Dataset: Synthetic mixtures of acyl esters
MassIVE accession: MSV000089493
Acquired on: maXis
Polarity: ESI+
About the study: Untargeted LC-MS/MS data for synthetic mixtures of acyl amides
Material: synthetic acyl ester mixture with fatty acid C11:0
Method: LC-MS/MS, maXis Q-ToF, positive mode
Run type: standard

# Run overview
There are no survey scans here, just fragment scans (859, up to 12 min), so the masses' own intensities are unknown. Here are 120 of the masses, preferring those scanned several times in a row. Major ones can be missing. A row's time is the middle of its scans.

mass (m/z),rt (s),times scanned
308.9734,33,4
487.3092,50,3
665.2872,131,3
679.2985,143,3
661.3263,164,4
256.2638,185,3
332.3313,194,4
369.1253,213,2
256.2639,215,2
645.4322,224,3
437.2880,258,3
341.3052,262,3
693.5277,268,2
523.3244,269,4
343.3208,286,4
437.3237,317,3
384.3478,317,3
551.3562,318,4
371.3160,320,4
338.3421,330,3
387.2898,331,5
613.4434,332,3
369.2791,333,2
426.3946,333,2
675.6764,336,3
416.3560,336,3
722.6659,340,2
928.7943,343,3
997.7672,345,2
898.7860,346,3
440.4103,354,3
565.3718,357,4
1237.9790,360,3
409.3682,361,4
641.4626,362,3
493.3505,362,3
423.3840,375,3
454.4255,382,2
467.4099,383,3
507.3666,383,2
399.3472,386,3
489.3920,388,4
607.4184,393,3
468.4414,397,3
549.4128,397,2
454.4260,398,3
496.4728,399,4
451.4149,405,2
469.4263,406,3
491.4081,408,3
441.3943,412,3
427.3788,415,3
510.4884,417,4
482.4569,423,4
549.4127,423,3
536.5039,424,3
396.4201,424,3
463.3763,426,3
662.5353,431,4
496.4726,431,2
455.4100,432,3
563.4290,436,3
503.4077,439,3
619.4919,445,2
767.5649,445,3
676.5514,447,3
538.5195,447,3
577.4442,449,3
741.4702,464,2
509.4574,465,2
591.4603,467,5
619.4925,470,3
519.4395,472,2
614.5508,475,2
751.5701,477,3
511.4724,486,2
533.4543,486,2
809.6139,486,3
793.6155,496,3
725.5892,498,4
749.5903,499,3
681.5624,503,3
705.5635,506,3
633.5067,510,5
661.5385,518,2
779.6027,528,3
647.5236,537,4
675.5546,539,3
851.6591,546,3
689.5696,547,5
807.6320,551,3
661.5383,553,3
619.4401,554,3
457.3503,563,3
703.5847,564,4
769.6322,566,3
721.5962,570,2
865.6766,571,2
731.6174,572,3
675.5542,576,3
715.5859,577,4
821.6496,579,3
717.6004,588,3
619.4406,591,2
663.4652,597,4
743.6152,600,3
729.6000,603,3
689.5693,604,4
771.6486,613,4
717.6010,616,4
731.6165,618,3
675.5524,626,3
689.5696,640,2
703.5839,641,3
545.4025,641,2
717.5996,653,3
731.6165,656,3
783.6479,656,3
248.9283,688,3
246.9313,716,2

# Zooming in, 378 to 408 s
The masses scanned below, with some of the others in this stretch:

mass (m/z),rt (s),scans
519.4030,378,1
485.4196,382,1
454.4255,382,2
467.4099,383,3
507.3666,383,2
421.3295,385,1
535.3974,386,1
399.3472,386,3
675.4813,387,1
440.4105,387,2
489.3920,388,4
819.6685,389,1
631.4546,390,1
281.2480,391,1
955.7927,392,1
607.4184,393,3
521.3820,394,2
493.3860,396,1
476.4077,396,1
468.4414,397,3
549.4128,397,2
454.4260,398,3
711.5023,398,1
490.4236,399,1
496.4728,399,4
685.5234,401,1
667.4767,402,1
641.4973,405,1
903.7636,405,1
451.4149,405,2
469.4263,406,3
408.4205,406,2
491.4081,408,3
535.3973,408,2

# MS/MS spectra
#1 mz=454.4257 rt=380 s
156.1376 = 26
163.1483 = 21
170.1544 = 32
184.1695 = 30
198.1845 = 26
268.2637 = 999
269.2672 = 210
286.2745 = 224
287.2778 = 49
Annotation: Likely formula C28H55NO3 ([M+H]+, ion C28H56NO3+). Confidence 0.98.
Annotated peaks:
268.2637: C17H34NO+
286.2745: C17H36NO2+

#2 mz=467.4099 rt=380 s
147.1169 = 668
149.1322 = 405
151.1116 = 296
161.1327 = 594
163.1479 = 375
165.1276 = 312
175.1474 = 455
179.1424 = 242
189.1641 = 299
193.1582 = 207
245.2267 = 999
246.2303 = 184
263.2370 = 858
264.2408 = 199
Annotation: Likely formula C29H54O4 ([M+H]+, ion C29H55O4+). Confidence 1.00. Class: Fatty Acyls.
Annotated peaks:
147.1169: C11H15+
149.1322: C11H17+
151.1116: C10H15O+
161.1327: C12H17+
163.1479: C12H19+
165.1276: C11H17O+
175.1474: C13H19+
179.1424: C12H19O+
189.1641: C14H21+
193.1582: C13H21O+
245.2267: C18H29+
263.2370: C18H31O+
Structure candidates for C29H54O4 [M+H]+, most likely first:
CCCCCCCCCCC(=O)OC(CC=CCCCCCCCC(=O)O)CCCCCC: 17%
CCCCCCCCC=CCCCCCC(CC(=O)O)OC(=O)CCCCCCCCCC (in silico): 3%
none of these: 80%

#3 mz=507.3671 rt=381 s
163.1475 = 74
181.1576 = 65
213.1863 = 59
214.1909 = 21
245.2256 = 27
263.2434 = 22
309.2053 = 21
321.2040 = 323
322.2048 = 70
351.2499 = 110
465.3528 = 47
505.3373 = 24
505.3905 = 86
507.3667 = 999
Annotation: Likely formula C28H52O6 ([M+Na]+, ion C28H52NaO6+). A better scan would help confirm this. Confidence 0.89.
Annotated peaks:
163.1475: C12H19+
245.2256: C18H29+
309.2053: C18H29O4+
321.2040: C17H30NaO4+
351.2499: C19H36NaO4+
507.3667: C28H52NaO6+ (precursor)

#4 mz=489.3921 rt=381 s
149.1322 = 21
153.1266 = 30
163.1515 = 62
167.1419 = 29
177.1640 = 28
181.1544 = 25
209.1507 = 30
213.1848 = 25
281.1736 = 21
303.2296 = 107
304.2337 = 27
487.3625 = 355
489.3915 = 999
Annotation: Comes out with scan 2, and together they fit one molecule, C29H54O4, as [M+H]+ there and [M+Na]+ here. Without that clue: Ion formula probably C31H53O4+. A better scan would help confirm this.

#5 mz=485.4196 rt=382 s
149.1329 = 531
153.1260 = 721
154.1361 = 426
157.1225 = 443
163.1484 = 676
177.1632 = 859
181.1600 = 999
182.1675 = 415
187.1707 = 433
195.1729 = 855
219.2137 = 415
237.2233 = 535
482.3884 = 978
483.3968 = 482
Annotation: Ion formula probably C29H57O5+.

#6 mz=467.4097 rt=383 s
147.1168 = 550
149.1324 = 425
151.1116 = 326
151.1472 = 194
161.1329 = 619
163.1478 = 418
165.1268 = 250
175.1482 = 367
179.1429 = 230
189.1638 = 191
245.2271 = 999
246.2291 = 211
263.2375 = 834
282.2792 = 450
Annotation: Likely formula C29H54O4 ([M+H]+, ion C29H55O4+). Confidence 1.00.
Annotated peaks:
147.1168: C11H15+
149.1324: C11H17+
151.1116: C10H15O+
151.1472: C11H19+
161.1329: C12H17+
163.1478: C12H19+
165.1268: C11H17O+
175.1482: C13H19+
179.1429: C12H19O+
189.1638: C14H21+
245.2271: C18H29+
263.2375: C18H31O+
Structure candidates for C29H54O4 [M+H]+, most likely first:
CCCCCCCCCCC(=O)OC(CC=CCCCCCCCC(=O)O)CCCCCC: 17%
CCCCCCCCC=CCCCCCC(CC(=O)O)OC(=O)CCCCCCCCCC (in silico): 3%
none of these: 80%

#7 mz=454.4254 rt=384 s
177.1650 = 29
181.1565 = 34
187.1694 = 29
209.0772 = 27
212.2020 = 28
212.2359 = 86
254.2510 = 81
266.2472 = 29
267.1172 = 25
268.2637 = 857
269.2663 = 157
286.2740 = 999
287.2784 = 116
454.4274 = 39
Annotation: Likely formula C28H55NO3 ([M+H]+, ion C28H56NO3+). A better scan would help confirm this. Confidence 0.72.
Annotated peaks:
268.2637: C17H34NO+
286.2740: C17H36NO2+
454.4274: C28H56NO3+ (precursor)

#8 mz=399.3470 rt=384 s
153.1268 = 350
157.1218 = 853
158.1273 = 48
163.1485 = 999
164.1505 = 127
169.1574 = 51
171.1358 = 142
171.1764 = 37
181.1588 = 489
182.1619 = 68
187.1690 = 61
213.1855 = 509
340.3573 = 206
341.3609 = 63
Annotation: Likely formula C24H46O4 ([M+H]+, ion C24H47O4+). Confidence 1.00.
Annotated peaks:
153.1268: C10H17O+
157.1218: C9H17O2+
163.1485: C12H19+
181.1588: C12H21O+
187.1690: C11H23O2+
213.1855: C13H25O2+

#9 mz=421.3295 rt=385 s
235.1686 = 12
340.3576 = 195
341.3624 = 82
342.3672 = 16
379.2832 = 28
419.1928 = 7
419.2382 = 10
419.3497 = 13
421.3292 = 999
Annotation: Elutes with scan 8, and together they fit one molecule, C24H46O4, as [M+H]+ there and [M+Na]+ here. So this ion is probably C24H46NaO4+.

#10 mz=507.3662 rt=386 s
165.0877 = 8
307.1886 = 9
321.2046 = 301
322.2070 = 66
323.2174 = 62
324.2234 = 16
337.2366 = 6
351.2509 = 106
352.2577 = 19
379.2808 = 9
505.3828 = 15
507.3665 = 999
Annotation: Likely formula C28H52O6 ([M+Na]+, ion C28H52NaO6+). A better scan would help confirm this. Confidence 0.90.
Annotated peaks:
321.2046: C17H30NaO4+
351.2509: C19H36NaO4+
507.3665: C28H52NaO6+ (precursor)

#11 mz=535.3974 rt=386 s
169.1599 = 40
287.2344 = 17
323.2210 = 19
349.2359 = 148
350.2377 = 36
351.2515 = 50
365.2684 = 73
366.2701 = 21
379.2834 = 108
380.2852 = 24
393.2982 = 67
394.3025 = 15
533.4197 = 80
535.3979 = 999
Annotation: Ion formula probably C30H56NaO6+. Confidence 0.76.
Annotated peaks:
287.2344: C18H32NaO+
323.2210: C19H31O4+
349.2359: C19H34NaO4+
351.2515: C19H36NaO4+
365.2684: C22H37O4+
393.2982: C22H42NaO4+
535.3979: C30H56NaO6+ (precursor)

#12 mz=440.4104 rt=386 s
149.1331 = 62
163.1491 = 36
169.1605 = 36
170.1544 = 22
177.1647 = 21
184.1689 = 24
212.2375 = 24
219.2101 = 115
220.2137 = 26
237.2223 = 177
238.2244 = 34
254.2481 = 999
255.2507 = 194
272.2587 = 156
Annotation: Likely formula C27H53NO3 ([M+H]+, ion C27H54NO3+). Confidence 0.98.
Annotated peaks:
149.1331: C11H17+
219.2101: C16H27+
237.2223: C16H29O+
254.2481: C16H32NO+
272.2587: C16H34NO2+

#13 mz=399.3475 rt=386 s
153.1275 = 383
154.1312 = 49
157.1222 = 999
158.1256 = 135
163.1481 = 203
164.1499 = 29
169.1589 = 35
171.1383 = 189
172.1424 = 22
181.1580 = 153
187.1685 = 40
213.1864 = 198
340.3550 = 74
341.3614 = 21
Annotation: Likely formula C24H46O4 ([M+H]+, ion C24H47O4+). Confidence 0.99.
Annotated peaks:
153.1275: C10H17O+
157.1222: C9H17O2+
163.1481: C12H19+
171.1383: C10H19O2+
181.1580: C12H21O+
187.1685: C11H23O2+

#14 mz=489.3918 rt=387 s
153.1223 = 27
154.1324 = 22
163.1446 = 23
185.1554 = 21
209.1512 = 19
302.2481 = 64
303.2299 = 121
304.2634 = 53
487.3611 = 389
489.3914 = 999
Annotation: Comes out with scan 2, and the two masses fit one molecule, C29H54O4, as [M+H]+ there and [M+Na]+ here. So this ion is probably C29H54NaO4+.

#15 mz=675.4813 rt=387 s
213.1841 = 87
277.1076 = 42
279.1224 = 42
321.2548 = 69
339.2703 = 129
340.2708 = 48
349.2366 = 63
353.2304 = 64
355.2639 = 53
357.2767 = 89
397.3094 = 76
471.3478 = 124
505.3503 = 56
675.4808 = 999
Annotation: Formula: undetermined. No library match.

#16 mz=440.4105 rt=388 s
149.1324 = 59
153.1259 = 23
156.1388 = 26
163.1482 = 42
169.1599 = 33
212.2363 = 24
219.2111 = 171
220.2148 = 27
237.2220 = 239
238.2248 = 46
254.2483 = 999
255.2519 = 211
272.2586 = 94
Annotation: Likely formula C27H53NO3 ([M+H]+, ion C27H54NO3+). Confidence 0.98.
Annotated peaks:
149.1324: C11H17+
163.1482: C12H19+
219.2111: C16H27+
237.2220: C16H29O+
254.2483: C16H32NO+
272.2586: C16H34NO2+

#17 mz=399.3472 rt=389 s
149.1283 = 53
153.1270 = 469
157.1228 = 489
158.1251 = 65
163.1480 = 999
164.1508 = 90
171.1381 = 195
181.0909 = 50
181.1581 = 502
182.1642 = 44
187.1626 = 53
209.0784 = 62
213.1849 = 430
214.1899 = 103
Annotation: Likely formula C24H46O4 ([M+H]+, ion C24H47O4+). Confidence 0.99.
Annotated peaks:
153.1270: C10H17O+
157.1228: C9H17O2+
163.1480: C12H19+
171.1381: C10H19O2+
181.1581: C12H21O+
213.1849: C13H25O2+

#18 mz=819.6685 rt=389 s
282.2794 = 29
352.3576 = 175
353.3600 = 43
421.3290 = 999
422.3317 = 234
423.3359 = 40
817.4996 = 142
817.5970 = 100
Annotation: Appears at about the same time as scan 8, and the two masses fit one molecule, C24H46O4, as [M+H]+ there and [2M+Na]+ here. [2M+Na]+ of C24H46O4; probably 3-dodecanoyloxydodecanoic acid, CCCCCCCCCCCC(=O)OC(CCCCCCCCC)CC(=O)O or a near isomer. Confidence 0.83. Class: Fatty Acyls. This ion alone may not settle the call.
Annotated peaks:
421.3290: C24H46NaO4+

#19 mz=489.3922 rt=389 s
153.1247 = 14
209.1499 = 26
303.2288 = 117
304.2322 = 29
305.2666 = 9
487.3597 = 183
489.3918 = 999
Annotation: Comes out with scan 2, and together they fit one molecule, C29H54O4, as [M+H]+ there and [M+Na]+ here. That would make the ion C29H54NaO4+.

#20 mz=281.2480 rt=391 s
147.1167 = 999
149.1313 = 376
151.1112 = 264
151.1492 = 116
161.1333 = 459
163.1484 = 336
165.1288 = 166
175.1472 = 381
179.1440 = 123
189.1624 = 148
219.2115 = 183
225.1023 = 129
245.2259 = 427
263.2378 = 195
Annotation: Mass differences fit H2O to 263.2378, 2 H2O to 245.2259. Fragments with one fitting formula: 163.1484 C12H19+. Formula: undetermined. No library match.

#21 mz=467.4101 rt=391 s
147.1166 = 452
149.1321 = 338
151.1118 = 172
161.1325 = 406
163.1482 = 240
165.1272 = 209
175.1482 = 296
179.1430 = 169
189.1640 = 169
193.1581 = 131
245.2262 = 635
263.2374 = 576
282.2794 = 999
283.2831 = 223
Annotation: Likely formula C29H54O4 ([M+H]+, ion C29H55O4+). Confidence 0.99.
Annotated peaks:
147.1166: C11H15+
149.1321: C11H17+
151.1118: C10H15O+
161.1325: C12H17+
163.1482: C12H19+
165.1272: C11H17O+
175.1482: C13H19+
179.1430: C12H19O+
189.1640: C14H21+
193.1581: C13H21O+
245.2262: C18H29+
263.2374: C18H31O+
Structure candidates for C29H54O4 [M+H]+, most likely first:
CCCCCCCCCCC(=O)OC(CC=CCCCCCCCC(=O)O)CCCCCC: 17%
CCCCCCCCC=CCCCCCC(CC(=O)O)OC(=O)CCCCCCCCCC (in silico): 3%
none of these: 80%

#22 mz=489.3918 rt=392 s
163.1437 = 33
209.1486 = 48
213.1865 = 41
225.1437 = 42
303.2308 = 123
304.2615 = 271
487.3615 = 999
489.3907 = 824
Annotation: Comes out with scan 2, and together they fit one molecule, C29H54O4, as [M+H]+ there and [M+Na]+ here. So this ion is probably C29H54NaO4+.

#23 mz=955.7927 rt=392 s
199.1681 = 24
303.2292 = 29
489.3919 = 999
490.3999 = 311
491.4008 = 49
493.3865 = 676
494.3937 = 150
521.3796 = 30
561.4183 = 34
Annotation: Likely formula C29H54O4 ([2M+Na]+, ion C58H108NaO8+). This ion alone may not settle the call. Confidence 0.91.
Annotated peaks:
489.3919: C29H54NaO4+
493.3865: C28H54NaO5+

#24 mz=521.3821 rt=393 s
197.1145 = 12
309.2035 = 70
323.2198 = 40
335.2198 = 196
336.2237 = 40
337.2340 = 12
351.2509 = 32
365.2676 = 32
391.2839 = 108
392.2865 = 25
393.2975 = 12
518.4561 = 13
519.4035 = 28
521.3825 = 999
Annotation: Likely formula C29H54O6 ([M+Na]+, ion C29H54NaO6+). A better scan would help confirm this. Confidence 0.73.
Annotated peaks:
197.1145: C9H18NaO3+
309.2035: C16H30NaO4+
323.2198: C17H32NaO4+
335.2198: C18H32NaO4+
337.2340: C18H34NaO4+
351.2509: C19H36NaO4+
393.2975: C22H42NaO4+
521.3825: C29H54NaO6+ (precursor)

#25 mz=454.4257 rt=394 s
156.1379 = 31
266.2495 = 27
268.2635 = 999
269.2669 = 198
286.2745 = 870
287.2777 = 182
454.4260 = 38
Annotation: Likely formula C28H55NO3 ([M+H]+, ion C28H56NO3+). Confidence 0.98. Class: Fatty Acyls.
Annotated peaks:
268.2635: C17H34NO+
286.2745: C17H36NO2+
454.4260: C28H56NO3+ (precursor)

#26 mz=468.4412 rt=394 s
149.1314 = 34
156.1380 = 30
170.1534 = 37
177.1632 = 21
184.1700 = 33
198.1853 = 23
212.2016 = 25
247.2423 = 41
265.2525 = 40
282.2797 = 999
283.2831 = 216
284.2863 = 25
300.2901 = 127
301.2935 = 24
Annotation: Likely formula C29H57NO3 ([M+H]+, ion C29H58NO3+). Confidence 0.92.
Annotated peaks:
247.2423: C18H31+
282.2797: C18H36NO+
300.2901: C18H38NO2+

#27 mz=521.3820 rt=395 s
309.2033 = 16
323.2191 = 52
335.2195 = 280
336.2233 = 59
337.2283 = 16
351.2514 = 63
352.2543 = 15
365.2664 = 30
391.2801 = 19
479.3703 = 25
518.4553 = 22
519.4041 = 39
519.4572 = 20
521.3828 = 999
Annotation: Likely formula C29H54O6 ([M+Na]+, ion C29H54NaO6+). A better scan would help confirm this. Confidence 0.76.
Annotated peaks:
309.2033: C16H30NaO4+
323.2191: C17H32NaO4+
335.2195: C18H32NaO4+
351.2514: C19H36NaO4+
365.2664: C20H38NaO4+
479.3703: C27H52NaO5+ loss of C2H2O
521.3828: C29H54NaO6+ (precursor)

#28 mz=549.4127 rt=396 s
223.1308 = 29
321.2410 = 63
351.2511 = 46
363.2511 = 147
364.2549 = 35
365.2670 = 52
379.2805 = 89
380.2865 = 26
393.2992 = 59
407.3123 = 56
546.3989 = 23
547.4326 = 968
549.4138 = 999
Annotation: Ion formula probably C31H58NaO6+. A better scan would help confirm this.

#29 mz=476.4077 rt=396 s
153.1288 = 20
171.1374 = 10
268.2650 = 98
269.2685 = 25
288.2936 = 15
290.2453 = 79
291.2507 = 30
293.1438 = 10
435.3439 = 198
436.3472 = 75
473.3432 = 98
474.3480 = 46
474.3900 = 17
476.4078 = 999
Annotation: Elutes with scan 25, and together they fit one molecule, C28H55NO3, as [M+H]+ there and [M+Na]+ here. The ion is then C28H55NNaO3+.

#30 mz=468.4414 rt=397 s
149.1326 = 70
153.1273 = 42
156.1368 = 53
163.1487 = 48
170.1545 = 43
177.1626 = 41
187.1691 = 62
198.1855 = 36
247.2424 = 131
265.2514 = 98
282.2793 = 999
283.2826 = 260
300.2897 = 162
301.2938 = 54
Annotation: Likely formula C29H57NO3 ([M+H]+, ion C29H58NO3+). Confidence 0.92.
Annotated peaks:
149.1326: C11H17+
153.1273: C10H17O+
163.1487: C12H19+
170.1545: C10H20NO+
187.1691: C11H23O2+
247.2424: C18H31+
282.2793: C18H36NO+
300.2897: C18H38NO2+

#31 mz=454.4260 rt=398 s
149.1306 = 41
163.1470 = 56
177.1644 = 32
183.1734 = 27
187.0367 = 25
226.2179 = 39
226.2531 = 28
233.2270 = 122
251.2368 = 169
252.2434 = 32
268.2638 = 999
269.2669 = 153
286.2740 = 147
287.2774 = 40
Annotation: Likely formula C28H55NO3 ([M+H]+, ion C28H56NO3+). Confidence 0.95.
Annotated peaks:
233.2270: C17H29+
251.2368: C17H31O+
268.2638: C17H34NO+
286.2740: C17H36NO2+

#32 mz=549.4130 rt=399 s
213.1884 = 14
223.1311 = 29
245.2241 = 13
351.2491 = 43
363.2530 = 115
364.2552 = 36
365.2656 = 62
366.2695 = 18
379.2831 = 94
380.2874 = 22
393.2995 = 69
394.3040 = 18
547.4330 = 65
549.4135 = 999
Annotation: Ion formula probably C31H58NaO6+. A better scan would help confirm this.

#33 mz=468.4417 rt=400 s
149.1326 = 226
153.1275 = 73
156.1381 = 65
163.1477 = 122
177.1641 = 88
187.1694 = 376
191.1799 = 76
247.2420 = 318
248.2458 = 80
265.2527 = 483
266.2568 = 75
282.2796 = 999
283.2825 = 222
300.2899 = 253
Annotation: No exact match. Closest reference: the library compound, CCCCCCCCCCCCCCCCCCCC(OC(=O)CCCCCCC)C(=O)O ([M+H]+ 469.4251), shifted by -0.9840 (+HN -O). Ion C29H58NO3+, neutral C29H57NO3. The scaffold is a hypothesis.
Annotated peaks:
149.1326: C11H17+
153.1275: C10H17O+
156.1381: C9H18NO+
163.1477: C12H19+
177.1641: C13H21+
191.1799: C14H23+
247.2420: C18H31+
265.2527: C18H33O+
282.2796: C18H36NO+

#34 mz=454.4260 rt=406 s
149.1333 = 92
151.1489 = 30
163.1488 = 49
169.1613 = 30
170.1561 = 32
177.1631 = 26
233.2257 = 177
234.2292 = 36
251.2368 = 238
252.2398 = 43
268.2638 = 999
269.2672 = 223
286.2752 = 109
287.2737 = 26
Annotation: Likely formula C28H55NO3 ([M+H]+, ion C28H56NO3+). Confidence 0.95.
Annotated peaks:
149.1333: C11H17+
163.1488: C12H19+
233.2257: C17H29+
251.2368: C17H31O+
268.2638: C17H34NO+
286.2752: C17H36NO2+

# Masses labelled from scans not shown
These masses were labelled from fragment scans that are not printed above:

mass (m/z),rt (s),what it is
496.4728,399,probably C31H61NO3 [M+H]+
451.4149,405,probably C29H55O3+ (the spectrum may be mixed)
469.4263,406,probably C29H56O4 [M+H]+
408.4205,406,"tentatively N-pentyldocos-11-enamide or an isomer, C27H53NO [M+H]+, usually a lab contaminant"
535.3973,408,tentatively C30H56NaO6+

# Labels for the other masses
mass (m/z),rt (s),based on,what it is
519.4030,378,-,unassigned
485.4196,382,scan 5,tentatively C29H57O5+
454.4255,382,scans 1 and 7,probably C28H55NO3 [M+H]+
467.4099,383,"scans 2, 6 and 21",probably C29H54O4 [M+H]+
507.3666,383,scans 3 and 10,probably C28H52O6 [M+Na]+
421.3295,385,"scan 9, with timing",probably [M+Na]+ of the molecule that gives 819.6685 (likely 3-dodecanoyloxydodecanoic acid or an isomer)
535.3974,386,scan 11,tentatively C30H56NaO6+
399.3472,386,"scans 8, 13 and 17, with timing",probably [M+H]+ of the molecule that gives 819.6685 (likely 3-dodecanoyloxydodecanoic acid or an isomer)
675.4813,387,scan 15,unassigned
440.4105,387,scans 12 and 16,probably C27H53NO3 [M+H]+
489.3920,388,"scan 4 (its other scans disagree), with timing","tentatively C31H53O4+, though it may just be [M+Na]+ of the molecule that gives 955.7927 (C29H54O4)"
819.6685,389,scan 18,"likely 3-dodecanoyloxydodecanoic acid or an isomer, C24H46O4 [2M+Na]+"
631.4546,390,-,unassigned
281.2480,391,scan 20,unassigned
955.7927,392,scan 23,probably C29H54O4 [2M+Na]+
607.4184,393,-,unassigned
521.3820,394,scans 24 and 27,probably C29H54O6 [M+Na]+
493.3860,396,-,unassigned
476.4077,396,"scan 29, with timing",probably [M+Na]+ of the molecule that gives 454.4260 (C28H55NO3)
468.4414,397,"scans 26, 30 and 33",probably C29H57NO3 [M+H]+
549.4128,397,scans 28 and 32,tentatively C31H58NaO6+
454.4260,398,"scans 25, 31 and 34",probably C28H55NO3 [M+H]+
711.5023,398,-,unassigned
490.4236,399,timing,probably [M+Na]+ of the molecule that gives 468.4414 (C29H57NO3)
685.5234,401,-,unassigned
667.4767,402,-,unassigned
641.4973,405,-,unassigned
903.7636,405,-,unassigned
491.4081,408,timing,probably [M+Na]+ of the molecule that gives 469.4263 (C29H56O4)

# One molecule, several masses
- At 389 s, 3 masses probably come from one molecule, likely 3-dodecanoyloxydodecanoic acid or an isomer (C24H46O4): 819.6685 [2M+Na]+, 399.3472 [M+H]+ and 421.3295 [M+Na]+.
- At 397 s, 2 masses probably come from one molecule, C29H57NO3: 468.4414 [M+H]+ and 490.4236 [M+Na]+.
- At 398 s, 2 masses probably come from one molecule, C28H55NO3: 454.4260 [M+H]+ and 476.4077 [M+Na]+.
- At 406 s, 2 masses probably come from one molecule, C29H56O4: 469.4263 [M+H]+ and 491.4081 [M+Na]+.